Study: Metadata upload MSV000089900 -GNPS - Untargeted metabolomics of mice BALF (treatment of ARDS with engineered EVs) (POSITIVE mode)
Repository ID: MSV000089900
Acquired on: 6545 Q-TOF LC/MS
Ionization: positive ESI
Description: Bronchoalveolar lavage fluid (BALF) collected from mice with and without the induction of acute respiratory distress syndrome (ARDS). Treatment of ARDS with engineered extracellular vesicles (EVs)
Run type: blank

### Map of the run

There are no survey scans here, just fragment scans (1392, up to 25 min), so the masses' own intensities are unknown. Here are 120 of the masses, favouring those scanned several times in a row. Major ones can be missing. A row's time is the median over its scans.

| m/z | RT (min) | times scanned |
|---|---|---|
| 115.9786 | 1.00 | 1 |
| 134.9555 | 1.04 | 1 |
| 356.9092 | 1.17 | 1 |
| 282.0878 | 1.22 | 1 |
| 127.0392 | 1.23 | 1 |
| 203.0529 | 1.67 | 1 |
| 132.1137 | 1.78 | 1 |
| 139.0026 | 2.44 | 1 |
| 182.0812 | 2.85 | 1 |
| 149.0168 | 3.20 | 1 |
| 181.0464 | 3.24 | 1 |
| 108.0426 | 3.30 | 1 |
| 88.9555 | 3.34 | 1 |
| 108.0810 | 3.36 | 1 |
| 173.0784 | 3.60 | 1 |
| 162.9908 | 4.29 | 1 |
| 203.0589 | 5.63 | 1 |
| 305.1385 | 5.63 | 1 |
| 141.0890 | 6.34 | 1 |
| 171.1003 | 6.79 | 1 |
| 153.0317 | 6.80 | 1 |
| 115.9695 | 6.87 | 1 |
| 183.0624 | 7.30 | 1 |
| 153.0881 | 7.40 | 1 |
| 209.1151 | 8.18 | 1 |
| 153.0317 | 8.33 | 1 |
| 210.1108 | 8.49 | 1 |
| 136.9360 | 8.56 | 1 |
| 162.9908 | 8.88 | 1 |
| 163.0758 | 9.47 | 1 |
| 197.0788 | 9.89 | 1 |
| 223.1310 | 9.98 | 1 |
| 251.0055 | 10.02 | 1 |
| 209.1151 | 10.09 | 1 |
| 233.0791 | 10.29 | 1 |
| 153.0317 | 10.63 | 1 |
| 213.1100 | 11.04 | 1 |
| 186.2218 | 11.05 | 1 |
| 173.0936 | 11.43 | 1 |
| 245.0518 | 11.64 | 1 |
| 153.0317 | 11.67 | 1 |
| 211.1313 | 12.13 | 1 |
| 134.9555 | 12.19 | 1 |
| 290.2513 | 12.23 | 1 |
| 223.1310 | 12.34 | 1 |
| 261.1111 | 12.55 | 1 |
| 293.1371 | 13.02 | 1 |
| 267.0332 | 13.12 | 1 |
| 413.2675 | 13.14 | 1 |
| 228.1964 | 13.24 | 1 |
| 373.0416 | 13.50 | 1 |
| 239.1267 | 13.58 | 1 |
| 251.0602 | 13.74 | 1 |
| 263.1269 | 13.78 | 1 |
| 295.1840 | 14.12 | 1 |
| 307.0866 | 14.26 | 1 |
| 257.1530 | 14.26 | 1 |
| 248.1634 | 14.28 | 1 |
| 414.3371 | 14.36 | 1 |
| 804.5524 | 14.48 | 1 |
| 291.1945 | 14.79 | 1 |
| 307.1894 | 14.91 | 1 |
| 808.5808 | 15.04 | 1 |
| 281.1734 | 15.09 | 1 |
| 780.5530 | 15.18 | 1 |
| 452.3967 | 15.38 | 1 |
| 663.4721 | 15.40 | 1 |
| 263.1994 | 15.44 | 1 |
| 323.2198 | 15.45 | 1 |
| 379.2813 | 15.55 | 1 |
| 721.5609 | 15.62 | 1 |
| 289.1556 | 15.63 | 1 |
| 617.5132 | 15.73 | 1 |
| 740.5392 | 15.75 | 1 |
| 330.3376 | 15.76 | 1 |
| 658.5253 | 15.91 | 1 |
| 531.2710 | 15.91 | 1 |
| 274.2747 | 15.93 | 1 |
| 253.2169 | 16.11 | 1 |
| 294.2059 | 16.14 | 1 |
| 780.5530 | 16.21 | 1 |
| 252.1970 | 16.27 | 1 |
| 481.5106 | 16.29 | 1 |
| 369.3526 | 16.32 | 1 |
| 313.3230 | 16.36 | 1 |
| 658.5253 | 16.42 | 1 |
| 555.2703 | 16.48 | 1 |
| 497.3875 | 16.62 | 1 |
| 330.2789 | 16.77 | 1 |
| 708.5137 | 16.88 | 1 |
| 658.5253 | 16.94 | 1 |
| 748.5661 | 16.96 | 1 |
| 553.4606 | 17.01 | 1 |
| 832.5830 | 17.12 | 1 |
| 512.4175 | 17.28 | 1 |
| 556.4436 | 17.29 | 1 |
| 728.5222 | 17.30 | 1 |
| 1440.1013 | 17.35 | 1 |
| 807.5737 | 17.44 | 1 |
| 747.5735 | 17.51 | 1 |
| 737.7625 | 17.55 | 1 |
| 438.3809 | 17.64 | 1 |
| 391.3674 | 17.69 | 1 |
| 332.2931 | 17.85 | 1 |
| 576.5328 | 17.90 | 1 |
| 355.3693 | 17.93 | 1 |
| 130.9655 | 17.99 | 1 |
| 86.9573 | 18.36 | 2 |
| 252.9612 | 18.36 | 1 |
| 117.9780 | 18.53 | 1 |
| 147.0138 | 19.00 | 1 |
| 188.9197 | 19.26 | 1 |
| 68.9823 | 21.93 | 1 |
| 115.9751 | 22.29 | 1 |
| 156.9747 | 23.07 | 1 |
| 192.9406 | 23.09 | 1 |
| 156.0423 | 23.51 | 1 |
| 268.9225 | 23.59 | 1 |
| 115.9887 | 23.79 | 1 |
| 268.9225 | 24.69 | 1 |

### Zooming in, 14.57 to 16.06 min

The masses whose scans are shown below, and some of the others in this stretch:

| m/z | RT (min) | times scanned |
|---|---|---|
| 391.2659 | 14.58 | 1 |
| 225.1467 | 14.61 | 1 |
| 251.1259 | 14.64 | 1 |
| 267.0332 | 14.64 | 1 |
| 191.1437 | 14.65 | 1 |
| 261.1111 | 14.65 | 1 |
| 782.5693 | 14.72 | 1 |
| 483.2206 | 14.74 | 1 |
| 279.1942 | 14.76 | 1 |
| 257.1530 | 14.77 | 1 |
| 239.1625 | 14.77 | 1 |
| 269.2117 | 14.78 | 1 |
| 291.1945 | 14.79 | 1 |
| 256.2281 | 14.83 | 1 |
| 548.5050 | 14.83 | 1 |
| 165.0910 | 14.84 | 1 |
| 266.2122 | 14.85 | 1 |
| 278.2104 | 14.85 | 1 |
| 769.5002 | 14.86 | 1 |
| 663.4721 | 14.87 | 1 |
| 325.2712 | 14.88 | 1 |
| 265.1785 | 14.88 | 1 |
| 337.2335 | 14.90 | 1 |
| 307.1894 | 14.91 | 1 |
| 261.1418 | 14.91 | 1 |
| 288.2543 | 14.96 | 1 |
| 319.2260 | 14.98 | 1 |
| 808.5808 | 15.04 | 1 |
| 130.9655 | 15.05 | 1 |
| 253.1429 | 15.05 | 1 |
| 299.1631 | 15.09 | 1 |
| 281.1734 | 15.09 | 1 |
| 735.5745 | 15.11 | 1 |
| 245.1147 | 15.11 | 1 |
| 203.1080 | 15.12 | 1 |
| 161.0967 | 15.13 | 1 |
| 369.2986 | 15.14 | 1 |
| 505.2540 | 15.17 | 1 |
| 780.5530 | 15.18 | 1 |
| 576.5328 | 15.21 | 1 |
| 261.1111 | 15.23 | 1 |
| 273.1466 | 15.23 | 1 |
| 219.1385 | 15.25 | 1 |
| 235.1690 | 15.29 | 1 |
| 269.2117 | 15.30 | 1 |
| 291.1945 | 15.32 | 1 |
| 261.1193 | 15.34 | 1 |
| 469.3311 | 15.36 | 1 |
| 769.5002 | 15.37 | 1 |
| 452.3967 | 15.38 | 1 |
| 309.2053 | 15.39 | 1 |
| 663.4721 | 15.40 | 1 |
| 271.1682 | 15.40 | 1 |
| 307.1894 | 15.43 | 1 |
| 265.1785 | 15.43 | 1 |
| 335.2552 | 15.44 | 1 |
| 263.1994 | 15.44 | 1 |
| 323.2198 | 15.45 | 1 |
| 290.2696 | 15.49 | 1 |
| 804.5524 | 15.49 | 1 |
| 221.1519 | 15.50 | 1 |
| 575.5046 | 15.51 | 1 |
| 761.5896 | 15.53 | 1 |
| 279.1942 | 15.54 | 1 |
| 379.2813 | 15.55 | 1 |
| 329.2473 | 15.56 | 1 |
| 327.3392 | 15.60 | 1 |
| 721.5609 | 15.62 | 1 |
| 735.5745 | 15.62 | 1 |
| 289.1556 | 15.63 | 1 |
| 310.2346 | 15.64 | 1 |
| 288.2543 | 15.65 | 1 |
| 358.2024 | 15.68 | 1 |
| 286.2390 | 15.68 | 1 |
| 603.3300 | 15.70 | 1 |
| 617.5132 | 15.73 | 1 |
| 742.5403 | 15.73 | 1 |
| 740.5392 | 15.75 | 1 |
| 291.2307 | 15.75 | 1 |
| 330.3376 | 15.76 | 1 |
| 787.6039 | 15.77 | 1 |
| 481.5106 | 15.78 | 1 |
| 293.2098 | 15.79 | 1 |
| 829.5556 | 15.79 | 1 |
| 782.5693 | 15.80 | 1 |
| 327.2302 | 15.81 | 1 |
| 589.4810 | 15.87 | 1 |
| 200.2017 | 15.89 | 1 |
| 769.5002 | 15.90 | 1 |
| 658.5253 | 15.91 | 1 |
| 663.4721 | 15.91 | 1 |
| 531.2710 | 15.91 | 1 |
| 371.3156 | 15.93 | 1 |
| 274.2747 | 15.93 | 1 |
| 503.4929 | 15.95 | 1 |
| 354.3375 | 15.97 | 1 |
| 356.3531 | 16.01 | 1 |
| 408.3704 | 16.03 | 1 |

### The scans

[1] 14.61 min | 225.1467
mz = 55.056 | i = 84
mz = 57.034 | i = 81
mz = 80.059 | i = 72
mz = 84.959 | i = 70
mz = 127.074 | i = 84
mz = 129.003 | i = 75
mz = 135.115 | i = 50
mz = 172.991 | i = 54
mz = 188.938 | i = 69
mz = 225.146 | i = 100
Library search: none. No confident formula.

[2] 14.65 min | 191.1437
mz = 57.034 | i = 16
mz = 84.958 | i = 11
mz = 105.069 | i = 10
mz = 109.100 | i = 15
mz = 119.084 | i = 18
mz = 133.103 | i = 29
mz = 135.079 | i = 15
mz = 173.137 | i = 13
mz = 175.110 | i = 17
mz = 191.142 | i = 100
Ion formula C13H19O+; adduct and structure open. Confidence 0.95.
Peaks:
- 191.142 = C13H19O+ precursor
- 175.110 = C12H15O+ loss of CH4
- 135.079 = C9H11O+ loss of C4H8
- 133.103 = C10H13+ loss of C3H6O
- 119.084 = C9H11+ loss of C4H8O
- 109.100 = C8H13+ loss of C5H6O
- 105.069 = C8H9+ loss of C5H10O
- 57.034 = C3H5O+ loss of C10H14

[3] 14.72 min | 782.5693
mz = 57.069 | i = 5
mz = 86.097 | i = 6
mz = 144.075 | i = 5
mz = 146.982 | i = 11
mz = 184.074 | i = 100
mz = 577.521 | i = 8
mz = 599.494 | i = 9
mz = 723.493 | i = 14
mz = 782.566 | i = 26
Tentative composition C42H82NNaO8P+. Confidence 0.64.
Peaks:
- 782.566 = C42H82NNaO8P+ precursor
- 723.493 = C39H73NaO8P+ loss of C3H9N
- 146.982 = C2H5NaO4P+
- 86.097 = C5H12N+
- 57.069 = C4H9+

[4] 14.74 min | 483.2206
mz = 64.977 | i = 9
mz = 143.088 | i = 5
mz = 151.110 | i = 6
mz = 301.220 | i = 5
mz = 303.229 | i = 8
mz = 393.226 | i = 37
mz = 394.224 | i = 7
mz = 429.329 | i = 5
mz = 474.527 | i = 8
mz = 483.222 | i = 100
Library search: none. No confident formula.

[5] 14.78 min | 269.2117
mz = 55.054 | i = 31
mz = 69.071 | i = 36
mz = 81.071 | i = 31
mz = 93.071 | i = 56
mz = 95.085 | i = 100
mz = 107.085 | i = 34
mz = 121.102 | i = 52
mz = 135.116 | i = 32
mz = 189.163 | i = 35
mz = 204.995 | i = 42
Tentative composition C16H29O3+. Confidence 0.81.
Peaks:
- 189.163 = C14H21+
- 135.116 = C10H15+ loss of C6H14O3
- 121.102 = C9H13+ loss of C7H16O3
- 107.085 = C8H11+ loss of C8H18O3
- 95.085 = C7H11+ loss of C9H18O3
- 93.071 = C7H9+ loss of C9H20O3
- 81.071 = C6H9+ loss of C10H20O3
- 69.071 = C5H9+
- 55.054 = C4H7+

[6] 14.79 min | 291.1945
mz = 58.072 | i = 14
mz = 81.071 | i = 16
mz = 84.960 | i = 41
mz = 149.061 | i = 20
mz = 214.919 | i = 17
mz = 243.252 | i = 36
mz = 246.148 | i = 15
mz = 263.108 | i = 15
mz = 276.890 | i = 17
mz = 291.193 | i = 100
Tentative composition C16H28NaO3+. Another ion of the same compound would help confirm this.

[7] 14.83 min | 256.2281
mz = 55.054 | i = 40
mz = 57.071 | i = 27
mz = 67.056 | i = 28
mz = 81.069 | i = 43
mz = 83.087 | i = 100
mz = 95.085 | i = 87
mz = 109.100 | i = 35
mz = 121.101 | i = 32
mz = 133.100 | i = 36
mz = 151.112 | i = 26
Ion formula C15H30NO2+; adduct and structure open. Confidence 0.99.
Peaks:
- 133.100 = C10H13+
- 121.101 = C9H13+
- 109.100 = C8H13+ loss of C7H17NO2
- 95.085 = C7H11+ loss of C8H19NO2
- 83.087 = C6H11+ loss of C9H19NO2
- 81.069 = C6H9+ loss of C9H21NO2
- 67.056 = C5H7+ loss of C10H23NO2
- 57.071 = C4H9+ loss of C11H21NO2
- 55.054 = C4H7+

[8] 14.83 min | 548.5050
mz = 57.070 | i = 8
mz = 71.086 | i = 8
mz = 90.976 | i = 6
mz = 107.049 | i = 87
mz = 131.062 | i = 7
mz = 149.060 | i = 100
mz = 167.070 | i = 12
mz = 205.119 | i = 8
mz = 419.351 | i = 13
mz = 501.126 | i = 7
Likely Irganox 1076, CCCCCCCCCCCCCCCCCCOC(=O)CCc1cc(C(C)(C)C)c(O)c(C(C)(C)C)c1 or a close isomer (C35H62O3, [M+NH4]+). Confidence 0.79.
Peaks:
- 419.351 = C27H47O3+ loss of C8H19N
- 167.070 = C9H11O3+
- 149.060 = C9H9O2+
- 107.049 = C7H7O+
- 71.086 = C5H11+
- 57.070 = C4H9+

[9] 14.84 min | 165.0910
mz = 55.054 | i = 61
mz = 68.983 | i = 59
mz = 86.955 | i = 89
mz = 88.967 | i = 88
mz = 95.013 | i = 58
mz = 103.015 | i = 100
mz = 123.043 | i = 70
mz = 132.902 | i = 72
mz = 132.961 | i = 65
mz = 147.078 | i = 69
Tentative composition C10H13O2+. Some main peaks are unassigned, so the spectrum may be mixed.

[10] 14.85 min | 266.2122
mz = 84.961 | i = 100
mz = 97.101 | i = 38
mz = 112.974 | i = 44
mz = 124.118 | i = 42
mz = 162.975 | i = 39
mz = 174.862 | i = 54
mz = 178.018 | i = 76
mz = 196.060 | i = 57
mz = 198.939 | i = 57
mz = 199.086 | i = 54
Tentative composition C16H28NO2+. Some main peaks are unassigned, so the spectrum may be mixed.

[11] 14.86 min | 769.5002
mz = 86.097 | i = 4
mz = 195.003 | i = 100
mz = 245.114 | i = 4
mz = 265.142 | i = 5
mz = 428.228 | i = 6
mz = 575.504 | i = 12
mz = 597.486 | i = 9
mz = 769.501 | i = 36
Tentative composition C40H75NaO10P+. Confidence 0.72. Class: Glycerophospholipids.

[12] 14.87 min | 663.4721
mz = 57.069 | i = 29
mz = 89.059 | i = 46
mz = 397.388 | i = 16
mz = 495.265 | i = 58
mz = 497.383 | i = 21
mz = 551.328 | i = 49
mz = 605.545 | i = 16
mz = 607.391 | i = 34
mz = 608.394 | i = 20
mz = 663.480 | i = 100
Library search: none. No confident formula.

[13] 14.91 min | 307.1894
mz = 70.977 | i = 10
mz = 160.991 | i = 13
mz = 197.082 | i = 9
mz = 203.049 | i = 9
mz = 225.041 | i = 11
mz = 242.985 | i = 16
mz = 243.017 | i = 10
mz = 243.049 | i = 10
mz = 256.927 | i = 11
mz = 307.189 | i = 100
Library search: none. No confident formula.

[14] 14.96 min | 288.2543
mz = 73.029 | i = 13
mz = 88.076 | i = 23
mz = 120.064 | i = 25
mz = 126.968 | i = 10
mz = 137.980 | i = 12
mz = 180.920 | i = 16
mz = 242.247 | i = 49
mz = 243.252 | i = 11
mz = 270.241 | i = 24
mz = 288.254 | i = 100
Ion C16H34NO3+, likely [M+H]+ of C16H33NO3; structure open. Confidence 0.84.
Peaks:
- 288.254 = C16H34NO3+ precursor
- 270.241 = C16H32NO2+ loss of H2O
- 242.247 = C15H32NO+ loss of CH2O2
- 120.064 = C4H10NO3+ loss of C12H24
- 88.076 = C4H10NO+
- 73.029 = C3H5O2+

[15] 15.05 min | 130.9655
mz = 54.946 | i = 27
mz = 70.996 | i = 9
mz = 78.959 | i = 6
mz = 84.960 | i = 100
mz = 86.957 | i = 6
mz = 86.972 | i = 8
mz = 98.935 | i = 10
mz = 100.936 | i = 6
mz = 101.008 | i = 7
Likely inorganic or metal-containing ion. Confidence 0.80.

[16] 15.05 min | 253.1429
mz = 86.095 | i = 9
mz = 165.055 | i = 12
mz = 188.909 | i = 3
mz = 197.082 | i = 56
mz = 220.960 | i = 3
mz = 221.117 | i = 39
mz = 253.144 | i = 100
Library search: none. No confident formula. Losses from the precursor: CH4O to 221.117, C4H8 to 197.082.

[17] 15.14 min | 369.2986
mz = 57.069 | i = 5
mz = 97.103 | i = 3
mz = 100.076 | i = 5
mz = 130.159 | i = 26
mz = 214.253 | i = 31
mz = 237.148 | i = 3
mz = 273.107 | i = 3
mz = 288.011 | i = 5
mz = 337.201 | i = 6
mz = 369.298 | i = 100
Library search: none. No confident formula.

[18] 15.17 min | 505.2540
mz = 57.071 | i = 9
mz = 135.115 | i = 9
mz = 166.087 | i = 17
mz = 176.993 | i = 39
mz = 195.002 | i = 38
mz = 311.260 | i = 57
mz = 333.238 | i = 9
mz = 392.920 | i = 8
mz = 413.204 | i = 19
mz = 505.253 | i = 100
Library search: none. Candidate ion formulas, none certain: C22H43NaO9P+, score 0.20.

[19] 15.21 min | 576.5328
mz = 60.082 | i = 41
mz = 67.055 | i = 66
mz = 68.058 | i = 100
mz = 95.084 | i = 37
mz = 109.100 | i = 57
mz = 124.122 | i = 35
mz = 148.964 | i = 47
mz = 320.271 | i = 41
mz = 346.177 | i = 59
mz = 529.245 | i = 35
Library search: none. No confident formula.

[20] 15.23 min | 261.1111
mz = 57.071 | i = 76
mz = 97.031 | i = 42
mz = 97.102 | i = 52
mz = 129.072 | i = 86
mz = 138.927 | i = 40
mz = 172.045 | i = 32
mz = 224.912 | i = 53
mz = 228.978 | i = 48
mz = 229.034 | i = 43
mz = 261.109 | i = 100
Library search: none. No confident formula.

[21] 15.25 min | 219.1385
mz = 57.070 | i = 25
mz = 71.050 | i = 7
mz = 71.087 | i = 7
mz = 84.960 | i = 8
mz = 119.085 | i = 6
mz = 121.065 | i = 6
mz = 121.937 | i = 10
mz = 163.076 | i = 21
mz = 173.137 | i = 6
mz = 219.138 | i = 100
Ion formula C14H19O2+; adduct and structure open. Confidence 0.96.
Peaks:
- 219.138 = C14H19O2+ precursor
- 163.076 = C10H11O2+ loss of C4H8
- 121.065 = C8H9O+ loss of C6H10O
- 119.085 = C9H11+ loss of C5H8O2
- 71.087 = C5H11+ loss of C9H8O2
- 71.050 = C4H7O+ loss of C10H12O
- 57.070 = C4H9+ loss of C10H10O2

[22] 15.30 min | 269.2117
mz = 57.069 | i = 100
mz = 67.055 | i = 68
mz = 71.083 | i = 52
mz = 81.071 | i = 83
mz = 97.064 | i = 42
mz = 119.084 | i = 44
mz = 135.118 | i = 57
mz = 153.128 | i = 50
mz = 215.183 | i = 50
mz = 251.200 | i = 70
Ion formula C16H29O3+; adduct and structure open. Confidence 0.92.
Peaks:
- 251.200 = C16H27O2+ loss of H2O
- 153.128 = C10H17O+ loss of C6H12O2
- 135.118 = C10H15+ loss of C6H14O3
- 97.064 = C6H9O+ loss of C10H20O2
- 81.071 = C6H9+ loss of C10H20O3
- 67.055 = C5H7+
- 57.069 = C4H9+

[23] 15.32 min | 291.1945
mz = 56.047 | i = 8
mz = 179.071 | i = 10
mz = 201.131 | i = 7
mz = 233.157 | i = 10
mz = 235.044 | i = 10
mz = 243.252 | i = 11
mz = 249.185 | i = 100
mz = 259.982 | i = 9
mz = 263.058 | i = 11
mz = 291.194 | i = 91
Ion formula C16H28NaO3+; adduct and structure open. Another ion of the same compound would help confirm this. Confidence 0.90.

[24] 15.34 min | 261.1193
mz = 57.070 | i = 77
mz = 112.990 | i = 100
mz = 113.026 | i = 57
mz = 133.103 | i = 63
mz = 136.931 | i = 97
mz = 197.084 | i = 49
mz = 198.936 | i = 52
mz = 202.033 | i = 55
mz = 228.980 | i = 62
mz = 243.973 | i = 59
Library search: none. No confident formula.

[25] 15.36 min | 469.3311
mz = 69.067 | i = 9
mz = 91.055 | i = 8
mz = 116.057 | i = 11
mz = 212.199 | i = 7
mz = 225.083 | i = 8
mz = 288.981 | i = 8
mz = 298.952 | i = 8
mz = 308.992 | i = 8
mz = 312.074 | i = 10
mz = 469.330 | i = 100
Tentative composition C30H45O4+. Another ion of the same compound would help confirm this.

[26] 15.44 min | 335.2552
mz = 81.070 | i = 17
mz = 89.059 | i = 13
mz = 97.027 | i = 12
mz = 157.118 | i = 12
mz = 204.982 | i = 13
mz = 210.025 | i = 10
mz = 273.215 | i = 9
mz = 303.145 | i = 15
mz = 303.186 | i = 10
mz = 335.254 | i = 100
Ion formula C19H36NaO3+; adduct and structure open. Another ion of the same compound would help confirm this.

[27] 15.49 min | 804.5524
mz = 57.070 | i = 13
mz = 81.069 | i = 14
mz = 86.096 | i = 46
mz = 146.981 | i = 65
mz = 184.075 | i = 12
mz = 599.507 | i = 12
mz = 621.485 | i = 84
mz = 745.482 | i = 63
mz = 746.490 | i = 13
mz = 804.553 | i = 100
Ion C44H80NNaO8P+, likely [M+Na]+ of C44H80NO8P; structure open. Confidence 0.90.
Peaks:
- 804.553 = C44H80NNaO8P+ precursor
- 745.482 = C41H71NaO8P+ loss of C3H9N
- 146.981 = C2H5NaO4P+
- 86.096 = C5H12N+
- 81.069 = C6H9+
- 57.070 = C4H9+

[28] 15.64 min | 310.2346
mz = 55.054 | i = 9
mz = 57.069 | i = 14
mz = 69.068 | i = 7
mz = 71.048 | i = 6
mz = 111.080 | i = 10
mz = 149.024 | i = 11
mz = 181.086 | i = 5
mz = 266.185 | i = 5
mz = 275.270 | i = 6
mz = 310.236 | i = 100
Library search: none. No confident formula.

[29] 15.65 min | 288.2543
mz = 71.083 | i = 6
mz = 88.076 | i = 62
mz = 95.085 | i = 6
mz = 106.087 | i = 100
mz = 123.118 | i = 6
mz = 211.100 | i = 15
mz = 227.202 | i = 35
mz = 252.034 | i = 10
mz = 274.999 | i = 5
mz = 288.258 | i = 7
Neutral formula C16H33NO3 ([M+H]+); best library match Lauryl diethanolamide, SMILES CCCCCCCCCCCC(=O)N(CCO)CCO. Chain, branch and double-bond positions are not determined.
Peaks:
- 227.202 = C14H27O2+ loss of C2H7NO
- 106.087 = C4H12NO2+ loss of C12H22O
- 95.085 = C7H11+
- 88.076 = C4H10NO+

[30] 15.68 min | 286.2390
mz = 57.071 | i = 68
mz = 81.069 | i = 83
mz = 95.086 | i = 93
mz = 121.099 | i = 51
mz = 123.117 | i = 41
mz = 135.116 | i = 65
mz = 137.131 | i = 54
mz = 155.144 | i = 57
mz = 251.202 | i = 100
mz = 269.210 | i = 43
Ion C16H32NO3+, likely [M+NH4]+ of C16H28O3; structure open. Confidence 0.93.
Peaks:
- 269.210 = C16H29O3+ loss of NH3
- 251.202 = C16H27O2+ loss of H2O + NH3
- 155.144 = C10H19O+ loss of C6H13NO2
- 137.131 = C10H17+ loss of C6H15NO3
- 135.116 = C10H15+
- 123.117 = C9H15+ loss of C7H17NO3
- 95.086 = C7H11+ loss of C9H21NO3
- 81.069 = C6H9+
- 57.071 = C4H9+

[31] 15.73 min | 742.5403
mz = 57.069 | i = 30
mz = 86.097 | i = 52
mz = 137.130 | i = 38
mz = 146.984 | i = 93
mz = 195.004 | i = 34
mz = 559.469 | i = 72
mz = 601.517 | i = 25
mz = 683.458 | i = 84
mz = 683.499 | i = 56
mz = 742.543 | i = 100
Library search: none. Candidate ion formulas, none certain: C39H78NNaO8P+, score 0.30. Losses from the precursor: C2H8NO4P to 601.517.

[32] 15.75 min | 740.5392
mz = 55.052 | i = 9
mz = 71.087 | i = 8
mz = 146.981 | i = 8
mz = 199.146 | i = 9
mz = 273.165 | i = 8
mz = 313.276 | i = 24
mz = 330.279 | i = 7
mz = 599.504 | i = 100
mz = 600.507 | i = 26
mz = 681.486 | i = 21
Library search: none. No confident formula.

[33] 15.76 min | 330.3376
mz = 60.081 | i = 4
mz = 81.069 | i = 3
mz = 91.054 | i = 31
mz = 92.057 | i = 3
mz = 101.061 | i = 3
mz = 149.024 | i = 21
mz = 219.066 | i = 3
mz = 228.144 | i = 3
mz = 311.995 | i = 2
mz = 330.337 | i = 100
Tentative composition C20H44NO2+.

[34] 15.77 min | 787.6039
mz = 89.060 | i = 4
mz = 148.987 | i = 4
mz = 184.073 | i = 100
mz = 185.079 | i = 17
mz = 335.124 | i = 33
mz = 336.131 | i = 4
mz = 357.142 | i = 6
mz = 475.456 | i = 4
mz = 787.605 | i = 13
Ion C43H84N2O8P+, likely [M+NH4]+ of C43H80NO8P; structure open. Confidence 0.72.
Peaks:
- 787.605 = C43H84N2O8P+ precursor
- 475.456 = C32H59O2+
- 184.073 = C5H15NO4P+

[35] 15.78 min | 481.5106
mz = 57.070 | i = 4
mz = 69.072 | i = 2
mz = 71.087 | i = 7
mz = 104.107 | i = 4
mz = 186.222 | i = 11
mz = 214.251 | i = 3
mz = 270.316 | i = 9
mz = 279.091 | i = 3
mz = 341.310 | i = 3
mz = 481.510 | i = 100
[M+H]+ of C31H64N2O; a weak lead is 1-dodecyl-3-octadecylurea, CCCCCCCCCCCCCCCCCCNC(=O)NCCCCCCCCCCCC or something close to it. This scan alone may not settle the call. Confidence 0.64.
Peaks:
- 481.510 = C31H65N2O+ precursor
- 270.316 = C18H40N+
- 214.251 = C14H32N+
- 186.222 = C12H28N+
- 104.107 = C5H14NO+
- 71.087 = C5H11+
- 69.072 = C5H9+
- 57.070 = C4H9+

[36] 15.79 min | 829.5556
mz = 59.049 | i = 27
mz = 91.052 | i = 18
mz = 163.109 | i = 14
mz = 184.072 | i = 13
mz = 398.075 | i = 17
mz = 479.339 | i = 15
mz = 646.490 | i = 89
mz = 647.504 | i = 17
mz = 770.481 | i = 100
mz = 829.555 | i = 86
Tentative composition C46H80NNaO8P+. The selected precursor is its M+1 isotope peak. Confidence 0.54.

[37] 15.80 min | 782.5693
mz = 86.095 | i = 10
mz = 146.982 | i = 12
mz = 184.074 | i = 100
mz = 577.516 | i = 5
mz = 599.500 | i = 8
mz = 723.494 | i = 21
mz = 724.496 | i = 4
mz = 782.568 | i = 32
Ion formula C42H82NNaO8P+; adduct and structure open. Confidence 0.97.
Peaks:
- 782.568 = C42H82NNaO8P+ precursor
- 723.494 = C39H73NaO8P+ loss of C3H9N
- 146.982 = C2H5NaO4P+
- 86.095 = C5H12N+

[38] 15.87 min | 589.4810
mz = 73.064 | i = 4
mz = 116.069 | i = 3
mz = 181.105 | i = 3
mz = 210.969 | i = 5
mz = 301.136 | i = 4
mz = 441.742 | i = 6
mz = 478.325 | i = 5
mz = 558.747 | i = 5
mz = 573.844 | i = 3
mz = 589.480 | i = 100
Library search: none. No confident formula.

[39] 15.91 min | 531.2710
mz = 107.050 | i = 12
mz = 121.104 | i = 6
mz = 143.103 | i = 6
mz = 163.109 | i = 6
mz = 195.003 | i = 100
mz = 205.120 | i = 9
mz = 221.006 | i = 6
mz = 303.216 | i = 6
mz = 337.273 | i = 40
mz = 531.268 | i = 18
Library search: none. Candidate ion formulas, none certain: C28H39N2O8+, score 0.61. Top candidate: [M+H]+ of C28H38N2O8. If C28H39N2O8+: fragments: 303.216 C16H31O5+, 205.120 C8H17N2O4+, 163.109 C6H15N2O3+, 107.050 C7H7O+.

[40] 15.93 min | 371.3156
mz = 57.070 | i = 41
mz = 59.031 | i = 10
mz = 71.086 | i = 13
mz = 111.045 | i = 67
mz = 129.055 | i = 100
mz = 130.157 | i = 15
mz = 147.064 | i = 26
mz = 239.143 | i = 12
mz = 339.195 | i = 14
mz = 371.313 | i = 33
Ion formula C22H43O4+; adduct and structure open. Confidence 0.98.
Peaks:
- 371.313 = C22H43O4+ precursor
- 147.064 = C6H11O4+
- 129.055 = C6H9O3+
- 111.045 = C6H7O2+
- 71.086 = C5H11+
- 57.070 = C4H9+

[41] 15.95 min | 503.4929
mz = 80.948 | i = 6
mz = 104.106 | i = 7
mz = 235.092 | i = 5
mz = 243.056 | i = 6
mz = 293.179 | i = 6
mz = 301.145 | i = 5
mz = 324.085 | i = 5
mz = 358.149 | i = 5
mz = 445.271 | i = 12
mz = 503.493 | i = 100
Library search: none. No confident formula.

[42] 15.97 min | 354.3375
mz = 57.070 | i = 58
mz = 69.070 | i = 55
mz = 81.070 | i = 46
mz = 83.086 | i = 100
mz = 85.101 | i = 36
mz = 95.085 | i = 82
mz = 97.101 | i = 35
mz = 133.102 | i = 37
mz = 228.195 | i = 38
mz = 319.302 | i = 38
Tentative composition C22H44NO2+. Confidence 0.83.
Peaks:
- 319.302 = C22H39O+ loss of H2O + NH3
- 228.195 = C13H26NO2+ loss of C9H18
- 133.102 = C10H13+
- 97.101 = C7H13+
- 95.085 = C7H11+
- 85.101 = C6H13+
- 83.086 = C6H11+
- 81.070 = C6H9+
- 69.070 = C5H9+
- 57.070 = C4H9+

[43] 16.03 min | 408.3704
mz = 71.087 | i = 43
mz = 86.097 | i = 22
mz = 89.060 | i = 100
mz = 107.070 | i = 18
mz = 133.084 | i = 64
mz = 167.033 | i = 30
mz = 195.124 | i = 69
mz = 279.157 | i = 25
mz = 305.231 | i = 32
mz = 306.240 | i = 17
Tentative composition C22H50NO5+. Confidence 0.58.
Peaks:
- 195.124 = C8H19O5+
- 107.070 = C4H11O3+
- 71.087 = C5H11+

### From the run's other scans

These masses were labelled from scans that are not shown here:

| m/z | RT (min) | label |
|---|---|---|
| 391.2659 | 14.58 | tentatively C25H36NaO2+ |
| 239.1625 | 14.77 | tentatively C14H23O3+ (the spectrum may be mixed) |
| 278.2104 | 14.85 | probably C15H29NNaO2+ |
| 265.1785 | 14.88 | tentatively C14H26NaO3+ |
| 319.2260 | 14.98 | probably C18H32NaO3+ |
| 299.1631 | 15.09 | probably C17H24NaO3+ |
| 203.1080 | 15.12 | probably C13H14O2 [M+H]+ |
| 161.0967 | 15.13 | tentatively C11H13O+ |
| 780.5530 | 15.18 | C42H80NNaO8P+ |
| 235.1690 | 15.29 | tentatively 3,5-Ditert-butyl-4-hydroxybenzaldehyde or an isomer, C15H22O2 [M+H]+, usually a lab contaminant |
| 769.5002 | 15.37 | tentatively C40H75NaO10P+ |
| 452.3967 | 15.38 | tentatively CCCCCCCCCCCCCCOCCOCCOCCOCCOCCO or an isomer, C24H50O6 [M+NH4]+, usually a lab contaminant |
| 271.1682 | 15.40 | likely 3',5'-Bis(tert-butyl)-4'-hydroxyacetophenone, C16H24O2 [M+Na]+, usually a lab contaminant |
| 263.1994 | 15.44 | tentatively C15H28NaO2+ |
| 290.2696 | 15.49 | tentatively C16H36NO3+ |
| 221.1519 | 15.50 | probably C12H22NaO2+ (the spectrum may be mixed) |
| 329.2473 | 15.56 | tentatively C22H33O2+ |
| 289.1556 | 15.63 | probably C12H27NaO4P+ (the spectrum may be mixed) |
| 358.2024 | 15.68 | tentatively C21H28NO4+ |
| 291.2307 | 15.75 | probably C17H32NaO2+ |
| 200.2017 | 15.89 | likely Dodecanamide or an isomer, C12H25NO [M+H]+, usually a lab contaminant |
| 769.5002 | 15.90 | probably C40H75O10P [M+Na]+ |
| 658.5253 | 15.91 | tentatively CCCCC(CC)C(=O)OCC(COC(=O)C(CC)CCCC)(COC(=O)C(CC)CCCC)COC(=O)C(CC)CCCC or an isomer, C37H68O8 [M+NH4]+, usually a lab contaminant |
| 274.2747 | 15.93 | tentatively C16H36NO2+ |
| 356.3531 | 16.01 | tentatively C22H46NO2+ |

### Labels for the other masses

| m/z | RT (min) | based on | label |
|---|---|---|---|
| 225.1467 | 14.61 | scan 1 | no label |
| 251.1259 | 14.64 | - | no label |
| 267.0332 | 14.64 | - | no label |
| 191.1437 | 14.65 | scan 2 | C13H19O+ |
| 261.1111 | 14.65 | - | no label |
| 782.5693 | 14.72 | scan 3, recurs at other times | tentatively C42H82NNaO8P+ (perhaps background, or a peak's tail) |
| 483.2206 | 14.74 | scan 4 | no label |
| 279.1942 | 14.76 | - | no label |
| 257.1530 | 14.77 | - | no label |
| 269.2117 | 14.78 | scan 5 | tentatively C16H29O3+ |
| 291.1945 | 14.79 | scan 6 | tentatively C16H28NaO3+ |
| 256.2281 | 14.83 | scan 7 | C15H30NO2+ |
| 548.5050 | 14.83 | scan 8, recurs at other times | likely Irganox 1076 or an isomer, C35H62O3 [M+NH4]+, usually a lab contaminant (perhaps background, or a peak's tail) |
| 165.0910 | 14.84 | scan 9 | tentatively C10H13O2+ (the spectrum may be mixed) |
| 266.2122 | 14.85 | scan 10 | tentatively C16H28NO2+ (the spectrum may be mixed) |
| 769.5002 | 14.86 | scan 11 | tentatively C40H75NaO10P+ |
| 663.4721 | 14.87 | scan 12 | no label |
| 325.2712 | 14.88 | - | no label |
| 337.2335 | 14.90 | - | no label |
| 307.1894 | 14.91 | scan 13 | no label |
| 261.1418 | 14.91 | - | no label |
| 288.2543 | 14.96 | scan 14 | probably C16H33NO3 [M+H]+ |
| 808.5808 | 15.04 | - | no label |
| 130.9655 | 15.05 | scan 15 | probably an inorganic or metal-containing ion |
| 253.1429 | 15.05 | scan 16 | no label |
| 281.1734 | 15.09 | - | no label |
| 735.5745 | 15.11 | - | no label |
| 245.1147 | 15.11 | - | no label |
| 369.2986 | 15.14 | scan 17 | no label |
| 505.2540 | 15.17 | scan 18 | no label |
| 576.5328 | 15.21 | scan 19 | no label |
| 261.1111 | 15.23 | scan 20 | no label |
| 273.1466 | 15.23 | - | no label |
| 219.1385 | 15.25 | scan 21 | C14H19O2+ |
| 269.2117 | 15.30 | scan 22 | C16H29O3+ |
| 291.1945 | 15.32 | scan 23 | probably C16H28NaO3+ |
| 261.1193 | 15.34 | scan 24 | no label |
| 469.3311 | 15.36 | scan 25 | tentatively C30H45O4+ |
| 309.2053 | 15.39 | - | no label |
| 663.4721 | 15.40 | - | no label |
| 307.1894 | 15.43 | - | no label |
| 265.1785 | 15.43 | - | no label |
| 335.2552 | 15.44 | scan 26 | probably C19H36NaO3+ |
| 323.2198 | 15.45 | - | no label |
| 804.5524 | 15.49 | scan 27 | probably C44H80NO8P [M+Na]+ |
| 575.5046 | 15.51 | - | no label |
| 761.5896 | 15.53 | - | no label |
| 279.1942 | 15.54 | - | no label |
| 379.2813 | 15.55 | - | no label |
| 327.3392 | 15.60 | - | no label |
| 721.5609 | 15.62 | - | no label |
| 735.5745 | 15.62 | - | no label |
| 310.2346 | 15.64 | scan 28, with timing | probably [M+Na]+ of the molecule that gives 288.2543 (putatively Lauryl diethanolamide or an isomer), usually a lab contaminant |
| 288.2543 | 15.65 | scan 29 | putatively Lauryl diethanolamide or an isomer, C16H33NO3 [M+H]+, usually a lab contaminant |
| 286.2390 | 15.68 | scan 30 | probably C16H28O3 [M+NH4]+ |
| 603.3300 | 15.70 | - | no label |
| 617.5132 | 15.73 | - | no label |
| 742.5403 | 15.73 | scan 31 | no label |
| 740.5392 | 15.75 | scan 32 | no label |
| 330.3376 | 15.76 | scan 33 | tentatively C20H44NO2+ |
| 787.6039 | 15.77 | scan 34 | probably C43H80NO8P [M+NH4]+ |
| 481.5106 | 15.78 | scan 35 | tentatively 1-dodecyl-3-octadecylurea or an isomer, C31H64N2O [M+H]+, usually a lab contaminant |
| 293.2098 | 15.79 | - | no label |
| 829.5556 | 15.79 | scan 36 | perhaps an isotope peak of C46H80NNaO8P+ |
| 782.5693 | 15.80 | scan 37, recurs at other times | C42H82NNaO8P+ (perhaps background, or a peak's tail) |
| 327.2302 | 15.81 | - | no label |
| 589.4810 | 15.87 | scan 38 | no label |
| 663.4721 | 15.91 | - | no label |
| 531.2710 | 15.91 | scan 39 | no label |
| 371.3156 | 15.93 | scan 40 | C22H43O4+ |
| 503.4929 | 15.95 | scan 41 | no label |
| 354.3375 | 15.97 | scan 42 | tentatively C22H44NO2+ |
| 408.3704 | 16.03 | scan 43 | tentatively C22H50NO5+ |

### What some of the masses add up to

- At 15.65 min, 2 masses probably come from one molecule, putatively Lauryl diethanolamide or an isomer (C16H33NO3), usually a lab contaminant: 288.2543 [M+H]+ and 310.2346 [M+Na]+.